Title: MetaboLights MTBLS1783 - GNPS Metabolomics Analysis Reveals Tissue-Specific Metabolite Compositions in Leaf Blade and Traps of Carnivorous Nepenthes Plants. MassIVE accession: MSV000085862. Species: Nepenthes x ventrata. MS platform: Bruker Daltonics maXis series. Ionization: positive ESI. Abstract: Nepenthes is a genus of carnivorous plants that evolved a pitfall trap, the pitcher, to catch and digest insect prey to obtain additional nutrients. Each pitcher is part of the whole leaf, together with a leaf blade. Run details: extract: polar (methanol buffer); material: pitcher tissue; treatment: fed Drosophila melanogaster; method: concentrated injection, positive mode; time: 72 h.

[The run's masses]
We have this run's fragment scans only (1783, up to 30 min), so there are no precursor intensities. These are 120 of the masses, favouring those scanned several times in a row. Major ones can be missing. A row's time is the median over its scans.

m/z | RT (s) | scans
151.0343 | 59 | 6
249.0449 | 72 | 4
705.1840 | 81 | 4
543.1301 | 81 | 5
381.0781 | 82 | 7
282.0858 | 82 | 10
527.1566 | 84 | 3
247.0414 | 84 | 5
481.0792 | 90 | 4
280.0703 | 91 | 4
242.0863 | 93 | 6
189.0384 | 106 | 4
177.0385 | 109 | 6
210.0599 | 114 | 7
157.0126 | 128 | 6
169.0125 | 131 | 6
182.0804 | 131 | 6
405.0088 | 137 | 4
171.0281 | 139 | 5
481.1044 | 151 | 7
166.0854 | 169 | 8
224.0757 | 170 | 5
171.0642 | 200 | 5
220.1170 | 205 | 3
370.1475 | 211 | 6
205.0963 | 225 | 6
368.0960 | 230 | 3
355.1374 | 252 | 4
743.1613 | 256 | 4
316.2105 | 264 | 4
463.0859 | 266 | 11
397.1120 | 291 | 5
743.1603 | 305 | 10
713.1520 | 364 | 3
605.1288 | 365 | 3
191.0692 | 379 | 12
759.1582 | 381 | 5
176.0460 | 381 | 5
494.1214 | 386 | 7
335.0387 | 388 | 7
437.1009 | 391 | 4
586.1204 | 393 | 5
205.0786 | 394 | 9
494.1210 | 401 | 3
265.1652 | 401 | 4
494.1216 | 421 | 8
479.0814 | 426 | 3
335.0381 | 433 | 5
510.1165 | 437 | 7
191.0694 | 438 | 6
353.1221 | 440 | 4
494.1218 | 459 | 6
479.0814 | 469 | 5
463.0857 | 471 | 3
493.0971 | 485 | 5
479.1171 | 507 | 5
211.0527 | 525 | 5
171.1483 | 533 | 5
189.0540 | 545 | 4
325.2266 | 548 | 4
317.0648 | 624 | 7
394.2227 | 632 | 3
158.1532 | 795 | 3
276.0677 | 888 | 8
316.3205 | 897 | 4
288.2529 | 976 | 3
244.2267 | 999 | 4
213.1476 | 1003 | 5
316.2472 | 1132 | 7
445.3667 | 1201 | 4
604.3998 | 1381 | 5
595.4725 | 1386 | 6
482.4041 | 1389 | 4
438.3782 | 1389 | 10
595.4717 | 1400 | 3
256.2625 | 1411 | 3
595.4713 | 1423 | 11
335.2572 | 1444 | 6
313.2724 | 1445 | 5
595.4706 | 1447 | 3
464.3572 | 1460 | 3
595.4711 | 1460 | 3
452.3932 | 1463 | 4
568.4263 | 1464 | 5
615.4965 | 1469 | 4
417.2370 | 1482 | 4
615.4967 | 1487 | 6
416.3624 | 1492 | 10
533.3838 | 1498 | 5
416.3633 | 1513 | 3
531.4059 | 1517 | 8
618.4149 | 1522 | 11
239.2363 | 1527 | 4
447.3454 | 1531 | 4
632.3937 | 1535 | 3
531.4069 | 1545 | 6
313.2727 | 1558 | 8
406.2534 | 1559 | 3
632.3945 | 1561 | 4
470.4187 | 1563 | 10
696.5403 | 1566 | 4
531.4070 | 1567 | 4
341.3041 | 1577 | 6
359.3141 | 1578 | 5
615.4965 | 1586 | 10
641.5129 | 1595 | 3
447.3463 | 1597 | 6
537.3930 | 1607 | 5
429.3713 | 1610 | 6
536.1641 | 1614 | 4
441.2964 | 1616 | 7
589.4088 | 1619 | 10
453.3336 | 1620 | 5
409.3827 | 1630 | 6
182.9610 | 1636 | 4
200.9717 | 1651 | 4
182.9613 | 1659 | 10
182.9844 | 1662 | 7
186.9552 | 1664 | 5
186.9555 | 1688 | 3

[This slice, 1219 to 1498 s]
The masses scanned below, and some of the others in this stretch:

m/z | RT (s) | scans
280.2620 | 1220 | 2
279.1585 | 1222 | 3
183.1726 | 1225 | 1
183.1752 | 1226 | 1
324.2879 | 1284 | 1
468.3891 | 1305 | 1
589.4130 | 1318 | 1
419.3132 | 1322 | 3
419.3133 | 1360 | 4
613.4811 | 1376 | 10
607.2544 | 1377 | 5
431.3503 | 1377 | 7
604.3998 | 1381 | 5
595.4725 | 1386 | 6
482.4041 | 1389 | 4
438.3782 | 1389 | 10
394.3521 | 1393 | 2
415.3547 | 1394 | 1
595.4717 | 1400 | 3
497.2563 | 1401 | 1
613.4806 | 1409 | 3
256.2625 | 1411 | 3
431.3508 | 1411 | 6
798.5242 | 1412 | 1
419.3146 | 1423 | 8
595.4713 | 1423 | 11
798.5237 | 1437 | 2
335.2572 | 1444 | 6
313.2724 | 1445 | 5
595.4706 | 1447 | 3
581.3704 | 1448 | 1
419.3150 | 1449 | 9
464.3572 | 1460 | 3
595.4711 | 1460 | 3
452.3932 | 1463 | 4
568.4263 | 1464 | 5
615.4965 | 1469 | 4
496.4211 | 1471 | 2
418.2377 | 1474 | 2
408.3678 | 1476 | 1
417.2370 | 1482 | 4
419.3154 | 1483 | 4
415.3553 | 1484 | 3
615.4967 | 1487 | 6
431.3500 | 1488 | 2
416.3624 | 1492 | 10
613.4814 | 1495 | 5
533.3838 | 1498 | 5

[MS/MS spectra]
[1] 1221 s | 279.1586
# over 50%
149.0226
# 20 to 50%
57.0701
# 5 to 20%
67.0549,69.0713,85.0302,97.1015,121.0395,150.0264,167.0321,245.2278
Likely formula C16H22O4 ([M+H]+, ion C16H23O4+).
Peaks: 57.0701: C4H9+; 67.0549: C5H7+; 97.1015: C7H13+; 149.0226: C8H5O3+
Structure candidates for C16H22O4 [M+H]+, most likely first: O=C1CCC2(CC1)OOC1(O2)C2CC3CC(C2)CC1C3, p=9%; Diisobutyl phthalate, CC(C)COC(=O)c1ccccc1C(=O)OCC(C)C, p=7%; other, p=84%

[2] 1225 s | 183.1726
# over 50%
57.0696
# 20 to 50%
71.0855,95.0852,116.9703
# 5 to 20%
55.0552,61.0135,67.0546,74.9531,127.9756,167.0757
Best ion formula, uncertain: C12H23O+.
Peaks: 57.0696: C4H9+; 67.0546: C5H7+; 71.0855: C5H11+; 95.0852: C7H11+
Structure candidates for C12H24O2 [M+H-H2O]+, most likely first: Dodecanoic acid, CCCCCCCCCCCC(=O)O, p=13%; other, p=87%

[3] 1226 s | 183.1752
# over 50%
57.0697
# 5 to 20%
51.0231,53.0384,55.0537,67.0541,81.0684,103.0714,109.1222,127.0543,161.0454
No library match. No confident formula. By mass alone: 67.0541 C5H7+, 57.0697 C4H9+, 55.0537 C4H7+, 53.0384 C4H5+.

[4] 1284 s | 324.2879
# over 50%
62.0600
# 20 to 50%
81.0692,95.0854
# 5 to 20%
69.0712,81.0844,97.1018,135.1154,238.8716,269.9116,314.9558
N-acylethanolamine; NAE 18:2; C20H37NO2; [M+H]+.
Peaks: 62.0600: C2H8NO+; 81.0692: C6H9+; 95.0854: C7H11+; 97.1018: C7H13+; 135.1154: C10H15+

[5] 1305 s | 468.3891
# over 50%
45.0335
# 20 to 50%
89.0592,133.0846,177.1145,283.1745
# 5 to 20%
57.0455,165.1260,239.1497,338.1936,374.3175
Best ion formula, uncertain: C24H54NO7+.
Peaks: 45.0335: C2H5O+; 165.1260: C11H17O+; 239.1497: C10H23O6+; 283.1745: C12H27O7+

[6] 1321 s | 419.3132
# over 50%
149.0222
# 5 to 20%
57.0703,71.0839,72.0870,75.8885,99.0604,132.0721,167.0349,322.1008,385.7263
Likely formula C26H42O4 ([M+H]+, ion C26H43O4+). This scan alone may not settle the call.
Peaks: 57.0703: C4H9+; 149.0222: C8H5O3+
Structure candidates for C26H42O4 [M+H]+, most likely first: Diisononyl phthalate, CC(C)CCCCCCOC(=O)c1ccccc1C(=O)OCCCCCCC(C)C, p=17%; Octyl decyl phthalate, CCCCCCCCCCOC(=O)c1ccccc1C(=O)OCCCCCCCC, p=4%; bis(4,6-dimethylheptyl) benzene-1,2-dicarboxylate, CC(C)CC(C)CCCOC(=O)c1ccccc1C(=O)OCCCC(C)CC(C)C, p=4%; CCCCC(C)CCCOC(=O)c1ccccc1C(=O)OCCCCCCC(C)C, p=3%; other, p=72%

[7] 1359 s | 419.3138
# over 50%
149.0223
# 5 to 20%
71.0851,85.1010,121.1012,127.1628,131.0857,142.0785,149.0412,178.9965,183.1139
Likely formula C26H42O4 ([M+H]+, ion C26H43O4+).
Peaks: 71.0851: C5H11+; 85.1010: C6H13+; 121.1012: C9H13+; 131.0857: C10H11+; 149.0223: C8H5O3+

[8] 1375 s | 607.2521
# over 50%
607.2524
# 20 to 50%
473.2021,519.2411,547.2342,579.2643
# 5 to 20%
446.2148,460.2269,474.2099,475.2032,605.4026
Best ion formula, uncertain: C35H35N4O6+. This scan alone may not settle the call.
Peaks: 460.2269: C32H30NO2+; 519.2411: C34H33NO4+•; 547.2342: C33H31N4O4+; 607.2524: C35H35N4O6+ (precursor)

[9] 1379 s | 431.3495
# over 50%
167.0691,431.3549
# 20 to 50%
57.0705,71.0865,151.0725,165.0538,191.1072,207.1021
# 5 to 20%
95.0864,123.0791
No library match. No confident formula. By mass alone: 57.0705 C4H9+.

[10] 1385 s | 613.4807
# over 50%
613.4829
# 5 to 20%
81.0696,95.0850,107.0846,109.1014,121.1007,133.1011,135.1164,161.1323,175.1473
Likely formula C39H64O5 ([M+H]+, ion C39H65O5+).
Peaks: 81.0696: C6H9+; 95.0850: C7H11+; 107.0846: C8H11+; 109.1014: C8H13+; 121.1007: C9H13+; 133.1011: C10H13+; 135.1164: C10H15+; 161.1323: C12H17+; 175.1473: C13H19+; 613.4829: C39H65O5+ (precursor)

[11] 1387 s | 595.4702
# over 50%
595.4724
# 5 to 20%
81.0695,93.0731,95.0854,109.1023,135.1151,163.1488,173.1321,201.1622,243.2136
Best ion formula, uncertain: C39H63O4+.

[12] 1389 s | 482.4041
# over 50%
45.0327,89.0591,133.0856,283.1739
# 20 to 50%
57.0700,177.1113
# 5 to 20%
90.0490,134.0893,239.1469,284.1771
Likely formula C25H52O7 ([M+NH4]+, ion C25H56NO7+).
Peaks: 45.0327: C2H5O+; 57.0700: C4H9+; 239.1469: C10H23O6+; 283.1739: C12H27O7+
Structure candidates for C25H52O7 [M+NH4]+, most likely first: CCCCCCCCCCCCCOCCOCCOCCOCCOCCOCCO, p=12%; CCCCCCCCCCCC(C)OCCOCCOCCOCCOCCOCCO (in silico), p=7%; other, p=81%

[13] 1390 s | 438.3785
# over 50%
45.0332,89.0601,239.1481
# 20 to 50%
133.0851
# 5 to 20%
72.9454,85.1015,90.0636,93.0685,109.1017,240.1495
Best ion formula, uncertain: C23H52NO6+.
Peaks: 45.0332: C2H5O+; 85.1015: C6H13+; 93.0685: C7H9+; 109.1017: C8H13+; 239.1481: C10H23O6+
Structure candidates for C23H48O6 [M+NH4]+, most likely first: 2-[2-[2-[2-(2-tridecoxyethoxy)ethoxy]ethoxy]ethoxy]ethanol, CCCCCCCCCCCCCOCCOCCOCCOCCOCCO, p=38%; other, p=62%

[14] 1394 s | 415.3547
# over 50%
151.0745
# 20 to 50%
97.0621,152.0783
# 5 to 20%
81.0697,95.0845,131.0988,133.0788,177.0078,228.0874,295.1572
Best ion formula, uncertain: C28H47O2+. Much of the strong signal is not assigned to this ion.

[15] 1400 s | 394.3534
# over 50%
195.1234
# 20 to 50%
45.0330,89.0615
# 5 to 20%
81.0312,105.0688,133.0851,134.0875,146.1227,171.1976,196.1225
Likely formula C21H44O5 ([M+NH4]+, ion C21H48NO5+). This scan alone may not settle the call.
Peaks: 45.0330: C2H5O+; 105.0688: C8H9+; 195.1234: C8H19O5+
Structure candidates for C21H44O5 [M+NH4]+, most likely first: 2-[2-[2-(2-tridecoxyethoxy)ethoxy]ethoxy]ethanol, CCCCCCCCCCCCCOCCOCCOCCOCCO, p=31%; 2-[2-[2-[2-(11-methyldodecoxy)ethoxy]ethoxy]ethoxy]ethanol, CC(C)CCCCCCCCCCOCCOCCOCCOCCO, p=3%; 1-[2-[2-[2-(2-hexoxyethoxy)ethoxy]ethoxy]ethoxy]heptane, CCCCCCCOCCOCCOCCOCCOCCCCCC, p=3%; other, p=63%

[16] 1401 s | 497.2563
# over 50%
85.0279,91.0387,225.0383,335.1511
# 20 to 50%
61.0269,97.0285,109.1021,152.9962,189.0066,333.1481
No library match. No confident formula. By mass alone: 97.0285 C5H5O2+, 91.0387 C3H7O3+, 85.0279 C4H5O2+.

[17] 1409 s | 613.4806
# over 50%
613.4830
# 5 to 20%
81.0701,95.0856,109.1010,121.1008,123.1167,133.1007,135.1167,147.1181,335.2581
Likely formula C39H64O5 ([M+H]+, ion C39H65O5+).
Peaks: 81.0701: C6H9+; 95.0856: C7H11+; 109.1010: C8H13+; 121.1008: C9H13+; 123.1167: C9H15+; 133.1007: C10H13+; 135.1167: C10H15+; 335.2581: C21H35O3+; 613.4830: C39H65O5+ (precursor)

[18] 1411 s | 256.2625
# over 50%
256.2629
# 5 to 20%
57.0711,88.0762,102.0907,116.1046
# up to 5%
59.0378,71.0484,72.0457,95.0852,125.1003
Likely formula C16H33NO ([M+H]+, ion C16H34NO+).
Peaks: 71.0484: C4H7O+; 88.0762: C4H10NO+; 95.0852: C7H11+; 102.0907: C5H12NO+; 256.2629: C16H34NO+ (precursor)
Structure candidates for C16H33NO [M+H]+, most likely first: Palmitamide, CCCCCCCCCCCCCCCC(N)=O, p=26%; N-tetradecylacetamide, CCCCCCCCCCCCCCNC(C)=O, p=3%; other, p=71%

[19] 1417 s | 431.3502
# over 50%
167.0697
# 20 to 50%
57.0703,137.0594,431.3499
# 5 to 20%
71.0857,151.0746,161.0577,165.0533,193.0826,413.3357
Best ion formula, uncertain: C28H47O3+.
Peaks: 57.0703: C4H9+; 71.0857: C5H11+; 137.0594: C8H9O2+; 151.0746: C9H11O2+; 165.0533: C9H9O3+; 167.0697: C9H11O3+; 431.3499: C28H47O3+ (precursor)

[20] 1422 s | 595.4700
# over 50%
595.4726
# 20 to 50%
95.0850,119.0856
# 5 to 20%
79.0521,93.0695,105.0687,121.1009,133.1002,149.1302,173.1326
Best ion formula, uncertain: C39H63O4+.

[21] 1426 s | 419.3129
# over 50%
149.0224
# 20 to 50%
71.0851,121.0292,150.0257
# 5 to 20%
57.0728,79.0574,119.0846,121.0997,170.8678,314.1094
The ion is C26H43O4+.
Peaks: 71.0851: C5H11+; 119.0846: C9H11+; 121.0997: C9H13+; 149.0224: C8H5O3+
Structure candidates for C26H42O4 [M+H]+, most likely first: Diisononyl phthalate, CC(C)CCCCCCOC(=O)c1ccccc1C(=O)OCCCCCCC(C)C, p=22%; Octyl decyl phthalate, CCCCCCCCCCOC(=O)c1ccccc1C(=O)OCCCCCCCC, p=5%; other, p=73%

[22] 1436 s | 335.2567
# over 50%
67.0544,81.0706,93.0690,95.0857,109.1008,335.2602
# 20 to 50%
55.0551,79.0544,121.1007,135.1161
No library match. Candidate ion formulas, none certain: C21H35O3+ 0.84. If C21H35O3+: fragments: 135.1161 C10H15+, 121.1007 C9H13+, 109.1008 C8H13+, 95.0857 C7H11+, 93.0690 C7H9+, 81.0706 C6H9+, 79.0544 C6H7+, 67.0544 C5H7+, 55.0551 C4H7+.

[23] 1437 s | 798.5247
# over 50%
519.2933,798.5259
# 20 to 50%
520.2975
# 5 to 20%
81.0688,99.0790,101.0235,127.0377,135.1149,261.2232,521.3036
Best ion formula, uncertain: C43H77NO10P+.

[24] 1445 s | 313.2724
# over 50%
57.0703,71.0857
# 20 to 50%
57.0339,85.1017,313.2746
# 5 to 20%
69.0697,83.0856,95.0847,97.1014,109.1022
The ion is C19H37O3+.
Peaks: 57.0339: C3H5O+; 57.0703: C4H9+; 69.0697: C5H9+; 71.0857: C5H11+; 83.0856: C6H11+; 85.1017: C6H13+; 95.0847: C7H11+; 97.1014: C7H13+; 313.2746: C19H37O3+ (precursor)

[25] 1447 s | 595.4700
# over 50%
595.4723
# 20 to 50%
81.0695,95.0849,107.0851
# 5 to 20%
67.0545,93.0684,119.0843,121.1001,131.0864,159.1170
The ion is C39H63O4+.
Peaks: 67.0545: C5H7+; 81.0695: C6H9+; 95.0849: C7H11+; 107.0851: C8H11+; 119.0843: C9H11+; 121.1001: C9H13+; 159.1170: C12H15+; 595.4723: C39H63O4+ (precursor)

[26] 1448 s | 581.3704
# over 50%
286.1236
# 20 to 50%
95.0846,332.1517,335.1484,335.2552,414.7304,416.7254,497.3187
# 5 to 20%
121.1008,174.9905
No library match. No confident formula. By mass alone: 121.1008 C9H13+, 95.0846 C7H11+.

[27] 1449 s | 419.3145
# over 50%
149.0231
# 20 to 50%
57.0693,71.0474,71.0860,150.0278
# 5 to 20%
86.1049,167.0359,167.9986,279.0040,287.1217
The ion is C26H43O4+. Much of the strong signal is not assigned to this ion.

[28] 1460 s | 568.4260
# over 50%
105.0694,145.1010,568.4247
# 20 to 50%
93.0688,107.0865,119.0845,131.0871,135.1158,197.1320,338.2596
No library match. No confident formula. By mass alone: 145.1010 C11H13+, 135.1158 C10H15+, 119.0845 C9H11+, 105.0694 C8H9+, 93.0688 C7H9+.

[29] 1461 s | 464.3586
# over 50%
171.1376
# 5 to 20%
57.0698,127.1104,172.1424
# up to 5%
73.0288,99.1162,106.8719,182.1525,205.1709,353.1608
[M+NH4]+ of C24H46O7; best candidate, uncertain: Tetraethylene glycol di(2-ethylhexanoate), CCCCC(CC)C(=O)OCCOCCOCCOCCOC(=O)C(CC)CCCC.
Peaks: 57.0698: C4H9+; 99.1162: C7H15+; 127.1104: C8H15O+; 171.1376: C10H19O2+; 182.1525: C11H20NO+
Structure candidates for C24H46O7 [M+NH4]+, most likely first: Tetraethylene glycol di(2-ethylhexanoate), CCCCC(CC)C(=O)OCCOCCOCCOCCOC(=O)C(CC)CCCC, p=63%; other, p=37%

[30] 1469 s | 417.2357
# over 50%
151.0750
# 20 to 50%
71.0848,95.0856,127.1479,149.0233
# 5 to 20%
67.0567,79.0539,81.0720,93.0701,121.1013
Best ion formula, uncertain: C23H33N2O5+. This scan alone may not settle the call.
Peaks: 71.0848: C5H11+; 79.0539: C6H7+; 93.0701: C7H9+; 95.0856: C7H11+; 121.1013: C9H13+; 127.1479: C9H19+; 149.0233: C8H5O3+; 151.0750: C9H11O2+

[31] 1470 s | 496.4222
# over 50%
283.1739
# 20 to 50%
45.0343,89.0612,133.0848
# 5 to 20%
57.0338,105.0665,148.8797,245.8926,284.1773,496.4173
Best ion formula, uncertain: C26H58NO7+. This scan alone may not settle the call.
Peaks: 45.0343: C2H5O+; 57.0338: C3H5O+; 283.1739: C12H27O7+; 496.4173: C26H58NO7+ (precursor)
Structure candidates for C26H54O7 [M+NH4]+, most likely first: 3,6,9,12,15,18-Hexaoxadotriacontan-1-ol, CCCCCCCCCCCCCCOCCOCCOCCOCCOCCOCCO, p=21%; other, p=79%

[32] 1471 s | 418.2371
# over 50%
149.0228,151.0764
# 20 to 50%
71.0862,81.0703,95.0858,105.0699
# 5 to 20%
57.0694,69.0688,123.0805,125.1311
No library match. No confident formula. By mass alone: 125.1311 C9H17+, 123.0805 C8H11O+, 105.0699 C8H9+, 95.0858 C7H11+, 81.0703 C6H9+, 71.0862 C5H11+, 69.0688 C5H9+, 57.0694 C4H9+.

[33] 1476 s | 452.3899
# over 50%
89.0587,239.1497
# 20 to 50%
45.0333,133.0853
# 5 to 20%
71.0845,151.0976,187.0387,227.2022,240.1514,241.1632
Best ion formula, uncertain: C24H54NO6+. This scan alone may not settle the call.
Peaks: 45.0333: C2H5O+; 71.0845: C5H11+; 151.0976: C9H13NO+•; 239.1497: C10H23O6+
Structure candidates for C24H50O6 [M+NH4]+, most likely first: CCCCCCCCCCCCCCOCCOCCOCCOCCOCCO, p=34%; CCCCCCCOCCOCCOCCOCCOCCOCCCCCCC, p=4%; other, p=62%

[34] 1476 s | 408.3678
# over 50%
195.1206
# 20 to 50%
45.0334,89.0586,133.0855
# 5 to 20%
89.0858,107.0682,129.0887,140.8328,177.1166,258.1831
Best ion formula, uncertain: C22H50NO5+. Much of the strong signal is not assigned to this ion.

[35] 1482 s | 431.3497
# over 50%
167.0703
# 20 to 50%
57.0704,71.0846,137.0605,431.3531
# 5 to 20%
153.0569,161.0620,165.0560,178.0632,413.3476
Best ion formula, uncertain: C28H47O3+.
Peaks: 57.0704: C4H9+; 71.0846: C5H11+; 167.0703: C9H11O3+; 431.3531: C28H47O3+ (precursor)

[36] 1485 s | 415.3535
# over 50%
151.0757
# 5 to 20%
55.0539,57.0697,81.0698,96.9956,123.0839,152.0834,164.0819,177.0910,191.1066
Best ion formula, uncertain: C28H47O2+. This scan alone may not settle the call.
Peaks: 55.0539: C4H7+; 57.0697: C4H9+; 81.0698: C6H9+; 151.0757: C9H11O2+; 177.0910: C11H13O2+; 191.1066: C12H15O2+
Structure candidates for C28H46O2 [M+H]+, most likely first: dehydro-gamma-tocopherol, Cc1c(O)cc2c(c1C)OC(C)(CCCC(C)CCCC(C)CCCC(C)C)C=C2, p=15%; CC(=CCCC1(C)CCc2cc(O)c(C)c(C)c2O1)CCCC(C)CCCC(C)C, p=6%; Cc1cc(O)cc2c1OC(C)(C=CCCC(C)CCCC(C)CCCC(C)C)CC2, p=4%; CC(=CCCC(C)CCCC1(C)CCc2cc(O)c(C)c(C)c2O1)CCCC(C)C, p=3%; CC(C)=CCCC(C)CCCC(C)CCCC1(C)CCc2cc(O)c(C)c(C)c2O1, p=3%; other, p=69%

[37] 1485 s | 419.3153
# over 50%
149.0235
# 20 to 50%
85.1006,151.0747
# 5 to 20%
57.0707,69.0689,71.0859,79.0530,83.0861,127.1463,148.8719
The ion is C26H43O4+. Likely class: Benzene and substituted derivatives.
Peaks: 57.0707: C4H9+; 69.0689: C5H9+; 71.0859: C5H11+; 79.0530: C6H7+; 83.0861: C6H11+; 85.1006: C6H13+; 149.0235: C8H5O3+; 151.0747: C9H11O2+

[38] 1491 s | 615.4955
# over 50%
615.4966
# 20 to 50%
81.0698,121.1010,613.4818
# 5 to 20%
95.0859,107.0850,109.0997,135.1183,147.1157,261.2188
Best ion formula, uncertain: C39H67O5+.
Peaks: 81.0698: C6H9+; 95.0859: C7H11+; 107.0850: C8H11+; 121.1010: C9H13+; 147.1157: C11H15+; 261.2188: C18H29O+; 615.4966: C39H67O5+ (precursor)

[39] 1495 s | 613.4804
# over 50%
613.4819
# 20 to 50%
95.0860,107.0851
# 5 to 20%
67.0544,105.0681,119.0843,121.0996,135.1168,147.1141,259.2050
Likely formula C39H64O5 ([M+H]+, ion C39H65O5+).

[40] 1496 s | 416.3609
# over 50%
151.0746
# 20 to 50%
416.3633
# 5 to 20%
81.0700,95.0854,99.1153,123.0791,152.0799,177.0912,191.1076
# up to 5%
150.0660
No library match. No confident formula. By mass alone: 95.0854 C7H11+, 81.0700 C6H9+.

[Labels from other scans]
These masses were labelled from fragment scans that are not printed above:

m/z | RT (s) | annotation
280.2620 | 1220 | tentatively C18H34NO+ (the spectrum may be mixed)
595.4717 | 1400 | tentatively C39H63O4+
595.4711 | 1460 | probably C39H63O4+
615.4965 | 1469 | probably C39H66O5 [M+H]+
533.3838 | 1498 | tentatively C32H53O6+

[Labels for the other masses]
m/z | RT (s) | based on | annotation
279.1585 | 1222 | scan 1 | probably C16H22O4 [M+H]+
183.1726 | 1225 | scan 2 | tentatively C12H23O+
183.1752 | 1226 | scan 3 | no label
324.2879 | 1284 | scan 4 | NAE 18:2, C20H37NO2 [M+H]+
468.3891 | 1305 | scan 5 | tentatively C24H54NO7+
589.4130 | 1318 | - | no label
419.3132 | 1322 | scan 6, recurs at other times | probably C26H42O4 [M+H]+ (perhaps background, or a peak's tail)
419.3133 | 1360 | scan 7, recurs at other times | probably C26H42O4 [M+H]+ (perhaps background, or a peak's tail)
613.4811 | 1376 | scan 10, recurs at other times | probably C39H64O5 [M+H]+ (perhaps background, or a peak's tail)
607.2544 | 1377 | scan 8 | tentatively C35H35N4O6+
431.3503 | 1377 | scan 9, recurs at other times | no label (perhaps background, or a peak's tail)
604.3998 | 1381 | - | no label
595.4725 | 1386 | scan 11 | tentatively C39H63O4+
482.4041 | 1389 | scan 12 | probably C25H52O7 [M+NH4]+
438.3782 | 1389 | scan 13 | tentatively C23H52NO6+
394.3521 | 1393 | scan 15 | probably C21H44O5 [M+NH4]+
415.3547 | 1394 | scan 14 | tentatively C28H47O2+ (the spectrum may be mixed)
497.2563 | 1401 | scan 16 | no label
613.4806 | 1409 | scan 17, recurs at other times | probably C39H64O5 [M+H]+ (perhaps background, or a peak's tail)
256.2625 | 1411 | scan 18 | probably C16H33NO [M+H]+
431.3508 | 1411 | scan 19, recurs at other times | tentatively C28H47O3+ (perhaps background, or a peak's tail)
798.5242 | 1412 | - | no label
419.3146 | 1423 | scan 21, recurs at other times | C26H43O4+ (perhaps background, or a peak's tail)
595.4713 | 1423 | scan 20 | tentatively C39H63O4+
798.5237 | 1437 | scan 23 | tentatively C43H77NO10P+
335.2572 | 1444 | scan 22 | no label
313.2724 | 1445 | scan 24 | C19H37O3+
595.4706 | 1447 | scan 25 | C39H63O4+
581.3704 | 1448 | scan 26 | no label
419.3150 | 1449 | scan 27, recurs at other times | probably C26H43O4+ (the spectrum may be mixed) (perhaps background, or a peak's tail)
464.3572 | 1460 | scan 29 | tentatively Tetraethylene glycol di(2-ethylhexanoate), C24H46O7 [M+NH4]+, usually a lab contaminant
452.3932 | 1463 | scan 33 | tentatively C24H54NO6+
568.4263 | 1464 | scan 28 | no label
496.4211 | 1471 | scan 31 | tentatively C26H58NO7+
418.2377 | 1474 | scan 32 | no label
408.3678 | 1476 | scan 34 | tentatively C22H50NO5+ (the spectrum may be mixed)
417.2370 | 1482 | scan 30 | tentatively C23H33N2O5+
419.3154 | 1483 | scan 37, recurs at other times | C26H43O4+ (perhaps background, or a peak's tail)
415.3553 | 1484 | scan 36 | tentatively C28H47O2+
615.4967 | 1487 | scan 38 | tentatively C39H67O5+
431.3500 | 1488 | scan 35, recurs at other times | tentatively C28H47O3+ (perhaps background, or a peak's tail)
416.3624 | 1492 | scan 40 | no label
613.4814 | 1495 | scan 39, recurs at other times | probably C39H64O5 [M+H]+ (perhaps background, or a peak's tail)